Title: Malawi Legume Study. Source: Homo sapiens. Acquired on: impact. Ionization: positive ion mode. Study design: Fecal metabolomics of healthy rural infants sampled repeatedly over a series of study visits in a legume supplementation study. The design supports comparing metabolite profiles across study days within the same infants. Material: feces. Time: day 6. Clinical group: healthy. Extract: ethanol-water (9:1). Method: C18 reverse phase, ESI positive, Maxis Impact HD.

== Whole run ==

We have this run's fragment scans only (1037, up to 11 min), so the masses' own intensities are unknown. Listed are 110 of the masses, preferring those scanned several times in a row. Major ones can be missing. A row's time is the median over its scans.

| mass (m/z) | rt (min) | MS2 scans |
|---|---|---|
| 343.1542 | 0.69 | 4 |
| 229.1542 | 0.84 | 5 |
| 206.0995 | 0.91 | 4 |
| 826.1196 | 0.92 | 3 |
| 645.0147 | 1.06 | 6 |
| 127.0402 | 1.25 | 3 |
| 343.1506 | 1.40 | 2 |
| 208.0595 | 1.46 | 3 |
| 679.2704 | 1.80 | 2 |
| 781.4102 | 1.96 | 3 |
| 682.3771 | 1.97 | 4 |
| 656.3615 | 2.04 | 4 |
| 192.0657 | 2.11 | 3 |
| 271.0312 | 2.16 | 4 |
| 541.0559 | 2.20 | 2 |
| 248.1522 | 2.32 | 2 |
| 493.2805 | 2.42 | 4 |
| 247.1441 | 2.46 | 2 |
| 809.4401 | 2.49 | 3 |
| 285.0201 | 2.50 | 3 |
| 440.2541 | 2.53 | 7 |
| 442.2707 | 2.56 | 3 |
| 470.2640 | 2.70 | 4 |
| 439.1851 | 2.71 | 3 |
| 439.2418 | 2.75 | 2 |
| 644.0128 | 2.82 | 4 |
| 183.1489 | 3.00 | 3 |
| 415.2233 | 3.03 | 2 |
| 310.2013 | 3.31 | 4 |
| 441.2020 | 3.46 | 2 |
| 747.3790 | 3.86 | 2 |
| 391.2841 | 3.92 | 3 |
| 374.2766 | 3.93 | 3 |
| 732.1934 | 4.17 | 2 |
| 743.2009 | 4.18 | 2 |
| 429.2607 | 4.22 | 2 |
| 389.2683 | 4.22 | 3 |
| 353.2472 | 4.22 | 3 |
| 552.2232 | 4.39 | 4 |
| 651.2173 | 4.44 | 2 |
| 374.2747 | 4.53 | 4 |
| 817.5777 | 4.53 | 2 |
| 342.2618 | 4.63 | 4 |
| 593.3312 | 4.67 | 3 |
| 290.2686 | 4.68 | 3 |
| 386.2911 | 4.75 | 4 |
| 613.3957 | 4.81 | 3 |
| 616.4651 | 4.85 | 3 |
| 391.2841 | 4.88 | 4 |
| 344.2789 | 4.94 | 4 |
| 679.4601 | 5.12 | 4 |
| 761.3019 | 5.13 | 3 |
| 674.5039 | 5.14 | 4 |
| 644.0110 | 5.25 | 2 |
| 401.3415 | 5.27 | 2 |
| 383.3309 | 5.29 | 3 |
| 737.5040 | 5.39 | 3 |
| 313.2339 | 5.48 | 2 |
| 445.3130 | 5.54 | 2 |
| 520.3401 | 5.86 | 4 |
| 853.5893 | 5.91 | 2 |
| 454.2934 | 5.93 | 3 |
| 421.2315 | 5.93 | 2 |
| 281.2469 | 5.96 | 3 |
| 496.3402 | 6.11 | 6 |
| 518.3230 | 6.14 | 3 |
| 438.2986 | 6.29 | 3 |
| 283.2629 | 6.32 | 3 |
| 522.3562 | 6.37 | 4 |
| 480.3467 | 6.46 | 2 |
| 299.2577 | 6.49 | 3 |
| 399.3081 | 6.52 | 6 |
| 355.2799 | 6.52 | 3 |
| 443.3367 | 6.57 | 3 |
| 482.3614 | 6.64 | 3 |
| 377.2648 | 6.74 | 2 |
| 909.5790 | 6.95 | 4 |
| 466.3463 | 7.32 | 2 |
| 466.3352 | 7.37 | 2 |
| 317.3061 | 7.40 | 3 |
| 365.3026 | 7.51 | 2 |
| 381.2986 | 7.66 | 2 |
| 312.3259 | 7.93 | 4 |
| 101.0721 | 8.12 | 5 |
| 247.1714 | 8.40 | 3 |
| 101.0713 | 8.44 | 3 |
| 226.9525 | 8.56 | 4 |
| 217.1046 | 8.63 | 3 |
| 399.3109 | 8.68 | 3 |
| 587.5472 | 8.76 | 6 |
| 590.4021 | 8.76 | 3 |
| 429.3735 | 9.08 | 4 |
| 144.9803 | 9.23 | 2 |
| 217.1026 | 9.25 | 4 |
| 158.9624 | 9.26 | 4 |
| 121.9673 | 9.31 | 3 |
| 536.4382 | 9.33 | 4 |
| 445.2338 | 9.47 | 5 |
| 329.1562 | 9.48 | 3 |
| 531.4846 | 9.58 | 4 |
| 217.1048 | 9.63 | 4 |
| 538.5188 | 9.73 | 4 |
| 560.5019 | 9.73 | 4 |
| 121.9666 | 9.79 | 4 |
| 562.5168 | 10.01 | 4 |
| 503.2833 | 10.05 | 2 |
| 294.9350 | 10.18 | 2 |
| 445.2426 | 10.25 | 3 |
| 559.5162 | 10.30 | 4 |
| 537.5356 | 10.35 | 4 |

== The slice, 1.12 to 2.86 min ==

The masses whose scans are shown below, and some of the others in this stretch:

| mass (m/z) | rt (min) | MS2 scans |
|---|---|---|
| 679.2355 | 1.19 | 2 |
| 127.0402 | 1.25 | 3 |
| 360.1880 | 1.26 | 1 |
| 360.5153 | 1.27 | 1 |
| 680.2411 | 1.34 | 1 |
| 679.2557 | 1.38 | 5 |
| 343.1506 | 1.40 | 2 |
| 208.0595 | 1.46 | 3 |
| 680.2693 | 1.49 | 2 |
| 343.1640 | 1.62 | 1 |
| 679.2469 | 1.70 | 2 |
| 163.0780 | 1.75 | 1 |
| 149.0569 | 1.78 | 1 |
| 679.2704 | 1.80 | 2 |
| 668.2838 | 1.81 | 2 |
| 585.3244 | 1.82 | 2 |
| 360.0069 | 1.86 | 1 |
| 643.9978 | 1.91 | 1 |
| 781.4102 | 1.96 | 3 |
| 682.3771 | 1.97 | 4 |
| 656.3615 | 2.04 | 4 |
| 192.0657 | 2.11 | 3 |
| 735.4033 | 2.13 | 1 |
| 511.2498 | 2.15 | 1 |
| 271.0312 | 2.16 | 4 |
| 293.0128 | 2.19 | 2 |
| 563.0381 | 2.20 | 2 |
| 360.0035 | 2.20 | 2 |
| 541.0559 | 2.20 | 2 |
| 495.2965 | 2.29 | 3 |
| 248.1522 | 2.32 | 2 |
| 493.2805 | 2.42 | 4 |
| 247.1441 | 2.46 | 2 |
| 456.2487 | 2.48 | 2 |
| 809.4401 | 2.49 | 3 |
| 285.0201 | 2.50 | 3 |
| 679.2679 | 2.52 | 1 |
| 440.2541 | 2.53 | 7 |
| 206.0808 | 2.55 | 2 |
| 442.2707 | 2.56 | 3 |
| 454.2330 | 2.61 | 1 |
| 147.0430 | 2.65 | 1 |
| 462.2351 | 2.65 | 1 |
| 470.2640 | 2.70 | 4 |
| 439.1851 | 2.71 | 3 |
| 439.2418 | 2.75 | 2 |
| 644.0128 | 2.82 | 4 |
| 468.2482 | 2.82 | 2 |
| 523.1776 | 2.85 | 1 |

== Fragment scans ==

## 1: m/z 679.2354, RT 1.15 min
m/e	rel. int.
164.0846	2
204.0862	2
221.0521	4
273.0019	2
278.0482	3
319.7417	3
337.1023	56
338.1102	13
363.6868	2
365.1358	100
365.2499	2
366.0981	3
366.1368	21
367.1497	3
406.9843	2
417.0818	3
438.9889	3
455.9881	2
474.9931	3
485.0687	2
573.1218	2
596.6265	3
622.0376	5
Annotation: Tentative formulas, best first: C29H44O16P+, score 0.12. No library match.

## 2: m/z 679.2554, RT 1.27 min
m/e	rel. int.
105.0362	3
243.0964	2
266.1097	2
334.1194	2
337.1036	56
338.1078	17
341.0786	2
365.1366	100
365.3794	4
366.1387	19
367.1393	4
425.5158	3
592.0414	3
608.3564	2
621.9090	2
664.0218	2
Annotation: Tentative formulas, best first: C40H39O10+, score 0.34. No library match.

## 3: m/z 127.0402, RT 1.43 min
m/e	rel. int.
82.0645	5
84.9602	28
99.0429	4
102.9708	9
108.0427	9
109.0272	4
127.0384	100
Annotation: Best ion formula, uncertain: C6H7O3+. This scan alone may not settle the call.

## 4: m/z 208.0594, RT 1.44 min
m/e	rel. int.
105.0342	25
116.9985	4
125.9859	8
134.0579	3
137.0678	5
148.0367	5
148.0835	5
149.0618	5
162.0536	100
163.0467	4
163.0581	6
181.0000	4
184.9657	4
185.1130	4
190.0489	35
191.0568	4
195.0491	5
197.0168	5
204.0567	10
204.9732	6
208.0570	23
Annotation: Ion formula C10H10NO4+; adduct and structure open. This scan alone may not settle the call.

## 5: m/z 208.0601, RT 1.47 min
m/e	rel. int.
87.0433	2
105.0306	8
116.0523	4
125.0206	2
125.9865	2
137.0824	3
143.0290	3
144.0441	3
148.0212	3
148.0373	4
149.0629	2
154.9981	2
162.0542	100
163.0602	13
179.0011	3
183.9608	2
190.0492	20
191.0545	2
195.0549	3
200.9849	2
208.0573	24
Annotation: Likely formula C10H9NO4 ([M+H]+, ion C10H10NO4+). This scan alone may not settle the call.
Assigned peaks: 190.0492: C10H8NO3+; 162.0542: C9H8NO2+

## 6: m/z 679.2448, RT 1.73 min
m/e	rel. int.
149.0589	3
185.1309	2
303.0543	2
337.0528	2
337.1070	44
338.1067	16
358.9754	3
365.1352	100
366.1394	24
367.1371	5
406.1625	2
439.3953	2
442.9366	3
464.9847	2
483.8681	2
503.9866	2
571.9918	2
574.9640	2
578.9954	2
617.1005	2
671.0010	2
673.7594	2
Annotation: Best ion formula, uncertain: C35H35N8O5S+. This scan alone may not settle the call.
Structure candidates for C35H34N8O5S [M+H]+, most likely first: [C-]#[N+]C(=Cc1cc2c(s1)-c1ccc(N(C)CCOC(=O)NCc3ccc(COc4nc(N)nc5nc[nH]c45)cc3)cc1C2(C)C)C(=O)OC: 15%; COC(=O)C(C#N)=Cc1cc2c(s1)-c1ccc(N(C)CCOC(=O)NCc3ccc(COc4nc(N)nc5nc[nH]c45)cc3)cc1C2(C)C: 9%; none of these: 76%

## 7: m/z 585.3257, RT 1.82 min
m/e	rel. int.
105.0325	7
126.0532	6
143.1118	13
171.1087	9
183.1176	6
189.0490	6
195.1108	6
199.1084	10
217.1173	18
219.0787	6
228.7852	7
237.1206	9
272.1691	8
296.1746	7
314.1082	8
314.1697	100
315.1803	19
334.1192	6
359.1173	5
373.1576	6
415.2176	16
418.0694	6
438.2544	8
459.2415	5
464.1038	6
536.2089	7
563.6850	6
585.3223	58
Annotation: Likely formula C26H44N6O9 ([M+H]+, ion C26H45N6O9+). Likely class: Polypeptides. This scan alone may not settle the call.
Assigned peaks: 585.3223: precursor; 459.2415: C20H35N4O8+; 438.2544: C17H36N5O8+; 359.1173: C13H19N4O8+; 314.1082: C11H16N5O6+; 217.1173: C9H17N2O4+; 199.1084: C9H15N2O3+; 183.1176: C14H15+
Structure candidates for C26H44N6O9 [M+H]+, most likely first: CC(N)C(=O)NC(C(=O)NC(C(=O)N1CCCC1C(=O)N1CCCC1C(=O)NC(C(=O)O)C(C)O)C(C)O)C(C)C (in silico): 12%; none of these: 88%

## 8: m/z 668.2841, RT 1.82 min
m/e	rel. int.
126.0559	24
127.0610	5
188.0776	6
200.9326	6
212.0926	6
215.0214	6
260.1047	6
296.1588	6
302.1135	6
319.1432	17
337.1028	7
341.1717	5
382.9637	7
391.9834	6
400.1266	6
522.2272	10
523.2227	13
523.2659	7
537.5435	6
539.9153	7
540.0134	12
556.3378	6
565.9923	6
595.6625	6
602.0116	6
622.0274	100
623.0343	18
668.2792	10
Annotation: Neutral losses: C6H10O4 to 522.2272. By mass alone: 126.0559 C6H8NO2+. Formula: undetermined. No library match.

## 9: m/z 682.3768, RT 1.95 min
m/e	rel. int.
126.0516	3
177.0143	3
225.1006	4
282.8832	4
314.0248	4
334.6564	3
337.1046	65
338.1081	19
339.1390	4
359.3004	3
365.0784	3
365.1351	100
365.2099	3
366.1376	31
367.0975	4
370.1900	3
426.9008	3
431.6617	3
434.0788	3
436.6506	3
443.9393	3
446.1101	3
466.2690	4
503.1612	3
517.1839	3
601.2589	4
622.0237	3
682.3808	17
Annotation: Tentative formulas, best first: C42H52NO7+, score 0.18. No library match.

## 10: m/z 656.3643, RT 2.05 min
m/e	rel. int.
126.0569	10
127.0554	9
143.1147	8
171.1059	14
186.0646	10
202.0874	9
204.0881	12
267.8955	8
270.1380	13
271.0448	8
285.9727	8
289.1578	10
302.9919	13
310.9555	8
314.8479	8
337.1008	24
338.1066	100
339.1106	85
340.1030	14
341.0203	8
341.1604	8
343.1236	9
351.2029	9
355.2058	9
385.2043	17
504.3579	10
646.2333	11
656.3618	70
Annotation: Best ion formula, uncertain: C29H50N7O10+. This scan alone may not settle the call.
Assigned peaks: 656.3618: precursor; 504.3579: C27H46N5O4+; 289.1578: C21H21O+; 202.0874: C12H12NO2+; 127.0554: C10H7+

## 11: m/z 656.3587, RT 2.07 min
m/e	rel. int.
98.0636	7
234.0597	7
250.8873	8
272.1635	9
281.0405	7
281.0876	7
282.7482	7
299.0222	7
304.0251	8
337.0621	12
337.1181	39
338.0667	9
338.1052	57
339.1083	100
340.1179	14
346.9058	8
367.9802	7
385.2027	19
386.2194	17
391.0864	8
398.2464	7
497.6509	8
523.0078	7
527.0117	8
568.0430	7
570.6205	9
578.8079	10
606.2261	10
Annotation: Likely formula C29H49N7O10 ([M+H]+, ion C29H50N7O10+). This scan alone may not settle the call.
Assigned peaks: 391.0864: C11H15N6O10+
Structure candidates for C29H49N7O10 [M+H]+, most likely first: CC(N)C(=O)NC(C(=O)NC(C(=O)N1CCCC1C(=O)N1CCCC1C(=O)NC(C(=O)NC(C)C(=O)O)C(C)O)C(C)O)C(C)C (in silico): 11%; none of these: 89%

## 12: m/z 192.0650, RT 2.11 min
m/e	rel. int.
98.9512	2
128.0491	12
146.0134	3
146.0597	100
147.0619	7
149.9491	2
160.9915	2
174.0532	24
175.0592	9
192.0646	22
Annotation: Tentatively (2-oxo-2,3-dihydro-1H-indol-3-yl)acetic acid, O=C(O)CC1C(O)=Nc2ccccc21 (C10H9NO3, [M+H]+). This scan alone may not settle the call.
Assigned peaks: 192.0646: precursor; 146.0597: C9H8NO+; 128.0491: C9H6N+
Structure candidates for C10H9NO3 [M+H]+, most likely first: (2-oxo-2,3-dihydro-1H-indol-3-yl)acetic acid, O=C(O)CC1C(O)=Nc2ccccc21: 55%; 5-hydroxyindole-3-acetic acid, O=C(O)Cc1c[nH]c2ccc(O)cc12: 4%; none of these: 41%

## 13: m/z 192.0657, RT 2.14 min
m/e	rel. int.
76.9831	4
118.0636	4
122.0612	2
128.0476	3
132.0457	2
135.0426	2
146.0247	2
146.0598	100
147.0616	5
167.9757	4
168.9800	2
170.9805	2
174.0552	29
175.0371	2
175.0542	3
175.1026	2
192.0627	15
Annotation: Likely (2-oxo-2,3-dihydro-1H-indol-3-yl)acetic acid, O=C(O)CC1C(O)=Nc2ccccc21 (C10H9NO3, [M+H]+). Likely class: Indoles and derivatives.
Assigned peaks: 174.0552: C10H8NO2+; 146.0598: C9H8NO+
Structure candidates for C10H9NO3 [M+H]+, most likely first: (2-oxo-2,3-dihydro-1H-indol-3-yl)acetic acid, O=C(O)CC1C(O)=Nc2ccccc21: 77%; 4-hydroxy-1,2-dihydroquinoline-2-carboxylic acid, O=C(O)C1C=C(O)c2ccccc2N1: 3%; none of these: 20%

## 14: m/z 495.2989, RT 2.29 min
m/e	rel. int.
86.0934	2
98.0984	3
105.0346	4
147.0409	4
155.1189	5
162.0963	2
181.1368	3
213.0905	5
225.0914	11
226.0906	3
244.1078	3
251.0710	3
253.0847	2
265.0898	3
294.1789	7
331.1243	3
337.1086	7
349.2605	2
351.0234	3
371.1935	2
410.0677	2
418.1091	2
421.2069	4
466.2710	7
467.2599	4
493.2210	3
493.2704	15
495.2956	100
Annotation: Best ion formula, uncertain: C28H39N4O4+. This scan alone may not settle the call.

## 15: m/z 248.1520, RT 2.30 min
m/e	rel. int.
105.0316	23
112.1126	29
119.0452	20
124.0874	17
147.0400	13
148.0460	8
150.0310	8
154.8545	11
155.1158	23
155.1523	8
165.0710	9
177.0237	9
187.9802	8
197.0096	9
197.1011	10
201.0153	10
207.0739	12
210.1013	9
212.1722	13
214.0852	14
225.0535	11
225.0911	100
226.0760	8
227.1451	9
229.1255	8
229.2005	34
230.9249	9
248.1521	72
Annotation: By mass alone: 112.1126 C7H14N+. Formula: undetermined. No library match.

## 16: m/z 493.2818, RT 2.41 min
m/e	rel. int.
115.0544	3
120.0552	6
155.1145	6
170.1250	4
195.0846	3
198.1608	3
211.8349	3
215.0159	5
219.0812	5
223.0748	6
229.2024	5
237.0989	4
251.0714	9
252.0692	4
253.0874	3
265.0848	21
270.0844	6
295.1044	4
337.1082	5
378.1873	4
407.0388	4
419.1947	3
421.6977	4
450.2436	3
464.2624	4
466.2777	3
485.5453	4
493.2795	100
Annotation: [M+H]+ of C28H36N4O4; a weak lead is O=C1C2c3cc(ccc3OC2c2ccc(O)cc2)C2CC(O)=NCCCN1CCCCNCCCN2 or something close to it. This scan alone may not settle the call.
Assigned peaks: 493.2795: precursor; 419.1947: C25H27N2O4+; 378.1873: C27H24NO+; 253.0874: C16H13O3+; 251.0714: C16H11O3+; 237.0989: C10H13N4O3+; 229.2024: C11H25N4O+; 223.0748: C15H11O2+; 219.0812: C16H11O+; 198.1608: C10H20N3O+; 120.0552: C6H6N3+; 115.0544: C9H7+
Structure candidates for C28H36N4O4 [M+H]+, most likely first: O=C1C2c3cc(ccc3OC2c2ccc(O)cc2)C2CC(O)=NCCCN1CCCCNCCCN2: 34%; O=C1CC2NCCCNCCCCN(CCCN1)C(=O)C1c3c(cccc32)OC1c1ccc(O)cc1: 10%; O=C1CC2NCCCNCCCCN(CCCN1)C(=O)C=Cc1ccc(O)c(c1)Oc1ccc2cc1: 5%; none of these: 51%

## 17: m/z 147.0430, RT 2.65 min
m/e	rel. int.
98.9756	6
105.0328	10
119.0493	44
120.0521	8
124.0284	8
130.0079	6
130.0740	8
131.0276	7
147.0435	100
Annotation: Neutral losses: CO to 119.0493, C2H2O to 105.0328. Tentative formulas, best first: C9H7O2+, score 0.74. If C9H7O2+: assigned product ions: 119.0493 C8H7O+, 105.0328 C7H5O+. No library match.

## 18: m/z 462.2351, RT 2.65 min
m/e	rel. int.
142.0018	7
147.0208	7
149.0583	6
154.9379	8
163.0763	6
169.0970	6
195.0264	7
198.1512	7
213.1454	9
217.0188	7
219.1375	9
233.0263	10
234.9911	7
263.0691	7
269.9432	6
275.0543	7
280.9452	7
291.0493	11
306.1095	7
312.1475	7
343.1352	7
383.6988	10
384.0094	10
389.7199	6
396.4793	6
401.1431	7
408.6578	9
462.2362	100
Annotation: Best ion formula, uncertain: C25H33N3NaO4+. This ion alone may not settle the call.

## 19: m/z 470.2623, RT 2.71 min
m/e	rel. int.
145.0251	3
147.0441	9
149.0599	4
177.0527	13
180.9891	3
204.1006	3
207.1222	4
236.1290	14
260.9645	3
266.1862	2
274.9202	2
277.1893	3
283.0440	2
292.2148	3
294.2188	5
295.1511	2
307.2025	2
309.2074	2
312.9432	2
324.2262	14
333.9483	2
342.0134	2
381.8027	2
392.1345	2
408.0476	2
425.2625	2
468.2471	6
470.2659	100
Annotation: Best ion formula, uncertain: C26H36N3O5+. This scan alone may not settle the call.
Assigned peaks: 470.2659: precursor; 324.2262: C17H30N3O3+; 309.2074: C18H29O4+; 307.2025: C17H27N2O3+; 294.2188: C16H28N3O2+; 277.1893: C16H25N2O2+; 266.1862: C14H24N3O2+; 236.1290: C13H18NO3+; 207.1222: C9H19O5+; 204.1006: C12H14NO2+; 149.0599: C9H9O2+; 147.0441: C9H7O2+; 145.0251: C4H5N2O4+

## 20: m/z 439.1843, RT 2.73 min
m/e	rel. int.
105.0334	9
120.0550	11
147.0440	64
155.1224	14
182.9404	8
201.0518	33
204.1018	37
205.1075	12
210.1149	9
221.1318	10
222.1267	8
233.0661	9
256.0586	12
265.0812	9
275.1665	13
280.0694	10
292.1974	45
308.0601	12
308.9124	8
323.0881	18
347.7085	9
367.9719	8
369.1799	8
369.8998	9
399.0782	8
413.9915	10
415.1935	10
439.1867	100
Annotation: Best ion formula, uncertain: C24H27N2O6+. This scan alone may not settle the call.

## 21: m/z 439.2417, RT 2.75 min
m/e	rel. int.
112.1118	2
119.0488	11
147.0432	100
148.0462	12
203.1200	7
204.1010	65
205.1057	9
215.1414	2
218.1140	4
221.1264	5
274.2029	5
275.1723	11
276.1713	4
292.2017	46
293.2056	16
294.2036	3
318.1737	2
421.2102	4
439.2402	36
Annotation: [M+H]+ of C25H31N3O4; probably Dicoumaroyl Spermidine, O=C(C=Cc1ccc(O)cc1)NCCCCNCCCNC(=O)C=Cc1ccc(O)cc1 or a near isomer. What was isolated is the M+1 isotope of that ion.

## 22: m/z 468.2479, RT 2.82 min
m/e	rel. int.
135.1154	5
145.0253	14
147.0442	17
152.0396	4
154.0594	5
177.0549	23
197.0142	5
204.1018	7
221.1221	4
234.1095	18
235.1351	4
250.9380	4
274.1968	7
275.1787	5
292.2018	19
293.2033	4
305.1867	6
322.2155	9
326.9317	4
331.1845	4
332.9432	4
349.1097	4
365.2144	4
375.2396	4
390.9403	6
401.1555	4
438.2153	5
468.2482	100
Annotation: Likely formula C26H33N3O5 ([M+H]+, ion C26H34N3O5+).
Assigned peaks: 468.2482: precursor; 322.2155: C22H28NO+; 305.1867: C17H25N2O3+; 292.2018: C16H26N3O2+; 275.1787: C21H23+; 234.1095: C8H16N3O5+; 204.1018: C12H14NO2+; 177.0549: C10H9O3+; 147.0442: C9H7O2+; 145.0253: C4H5N2O4+
Structure candidates for C26H33N3O5 [M+H]+, most likely first: COc1cc(C=CC(=O)NCCCNCCCCNC(=O)C=Cc2ccc(O)cc2)ccc1O: 22%; COc1cc(C=CC(=O)N(CCCN)CCCCNC(=O)C=Cc2ccc(O)cc2)ccc1O: 7%; COc1cc(C=CC(=O)NCCCCNCCCNC(=O)C=Cc2ccc(O)cc2)ccc1O: 6%; COc1cc(C=CC(=O)NCCCCN(CCCN)C(=O)C=Cc2ccc(O)cc2)ccc1O: 4%; none of these: 61%

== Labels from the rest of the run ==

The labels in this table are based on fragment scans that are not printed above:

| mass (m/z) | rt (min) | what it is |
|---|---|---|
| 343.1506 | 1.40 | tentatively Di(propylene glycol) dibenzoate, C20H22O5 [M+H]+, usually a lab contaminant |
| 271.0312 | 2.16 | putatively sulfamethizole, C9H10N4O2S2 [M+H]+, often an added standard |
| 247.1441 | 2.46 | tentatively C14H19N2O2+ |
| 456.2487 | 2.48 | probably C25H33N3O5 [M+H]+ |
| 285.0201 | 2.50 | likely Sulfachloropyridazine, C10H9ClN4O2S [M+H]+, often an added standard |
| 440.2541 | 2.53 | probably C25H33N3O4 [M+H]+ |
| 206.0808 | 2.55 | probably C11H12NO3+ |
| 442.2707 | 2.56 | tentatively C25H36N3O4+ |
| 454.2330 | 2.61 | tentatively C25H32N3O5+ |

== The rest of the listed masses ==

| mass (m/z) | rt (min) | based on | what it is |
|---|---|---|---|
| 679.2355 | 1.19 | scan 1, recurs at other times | unknown (perhaps background, or a peak's tail) |
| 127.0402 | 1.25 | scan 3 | tentatively C6H7O3+ |
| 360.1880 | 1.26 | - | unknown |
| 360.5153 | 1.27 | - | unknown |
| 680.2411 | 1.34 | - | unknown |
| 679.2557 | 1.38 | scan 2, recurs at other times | unknown (perhaps background, or a peak's tail) |
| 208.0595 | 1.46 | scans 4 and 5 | probably C10H9NO4 [M+H]+ |
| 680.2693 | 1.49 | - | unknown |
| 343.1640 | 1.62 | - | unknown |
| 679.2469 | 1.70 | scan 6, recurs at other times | tentatively C35H35N8O5S+ (perhaps background, or a peak's tail) |
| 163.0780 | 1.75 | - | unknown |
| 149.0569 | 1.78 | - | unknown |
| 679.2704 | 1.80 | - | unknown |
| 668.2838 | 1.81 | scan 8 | unknown |
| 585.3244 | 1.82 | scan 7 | probably C26H44N6O9 [M+H]+ |
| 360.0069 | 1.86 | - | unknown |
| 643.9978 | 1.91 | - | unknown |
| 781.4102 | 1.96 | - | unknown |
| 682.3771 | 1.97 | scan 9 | unknown |
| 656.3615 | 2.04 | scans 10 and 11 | probably C29H49N7O10 [M+H]+ |
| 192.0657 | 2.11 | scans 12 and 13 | likely (2-oxo-2,3-dihydro-1H-indol-3-yl)acetic acid, C10H9NO3 [M+H]+ |
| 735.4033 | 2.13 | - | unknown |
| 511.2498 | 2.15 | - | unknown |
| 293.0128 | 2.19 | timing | probably [M+Na]+ of the molecule that gives 271.0312 (putatively sulfamethizole), often an added standard |
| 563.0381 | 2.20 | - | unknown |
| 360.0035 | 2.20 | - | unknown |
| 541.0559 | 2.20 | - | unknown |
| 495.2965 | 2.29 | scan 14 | tentatively C28H39N4O4+ |
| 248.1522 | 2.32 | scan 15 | unknown |
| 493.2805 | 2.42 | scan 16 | tentatively O=C1C2c3cc(ccc3OC2c2ccc(O)cc2)C2CC(O)=NCCCN1CCCCNCCCN2 or an isomer, C28H36N4O4 [M+H]+ |
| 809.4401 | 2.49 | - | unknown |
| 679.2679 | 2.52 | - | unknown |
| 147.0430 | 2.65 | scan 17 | unknown |
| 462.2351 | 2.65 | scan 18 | tentatively C25H33N3NaO4+ |
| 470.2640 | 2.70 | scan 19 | tentatively C26H36N3O5+ |
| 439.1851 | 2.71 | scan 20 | tentatively C24H27N2O6+ |
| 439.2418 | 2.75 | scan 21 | perhaps an isotope peak of C25H32N3O4+ |
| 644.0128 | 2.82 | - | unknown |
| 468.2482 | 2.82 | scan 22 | probably C26H33N3O5 [M+H]+ |
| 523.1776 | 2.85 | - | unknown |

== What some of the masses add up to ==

- At 2.16 min, 2 masses probably come from one molecule, putatively sulfamethizole (C9H10N4O2S2), often an added standard: 271.0312 [M+H]+ and 293.0128 [M+Na]+.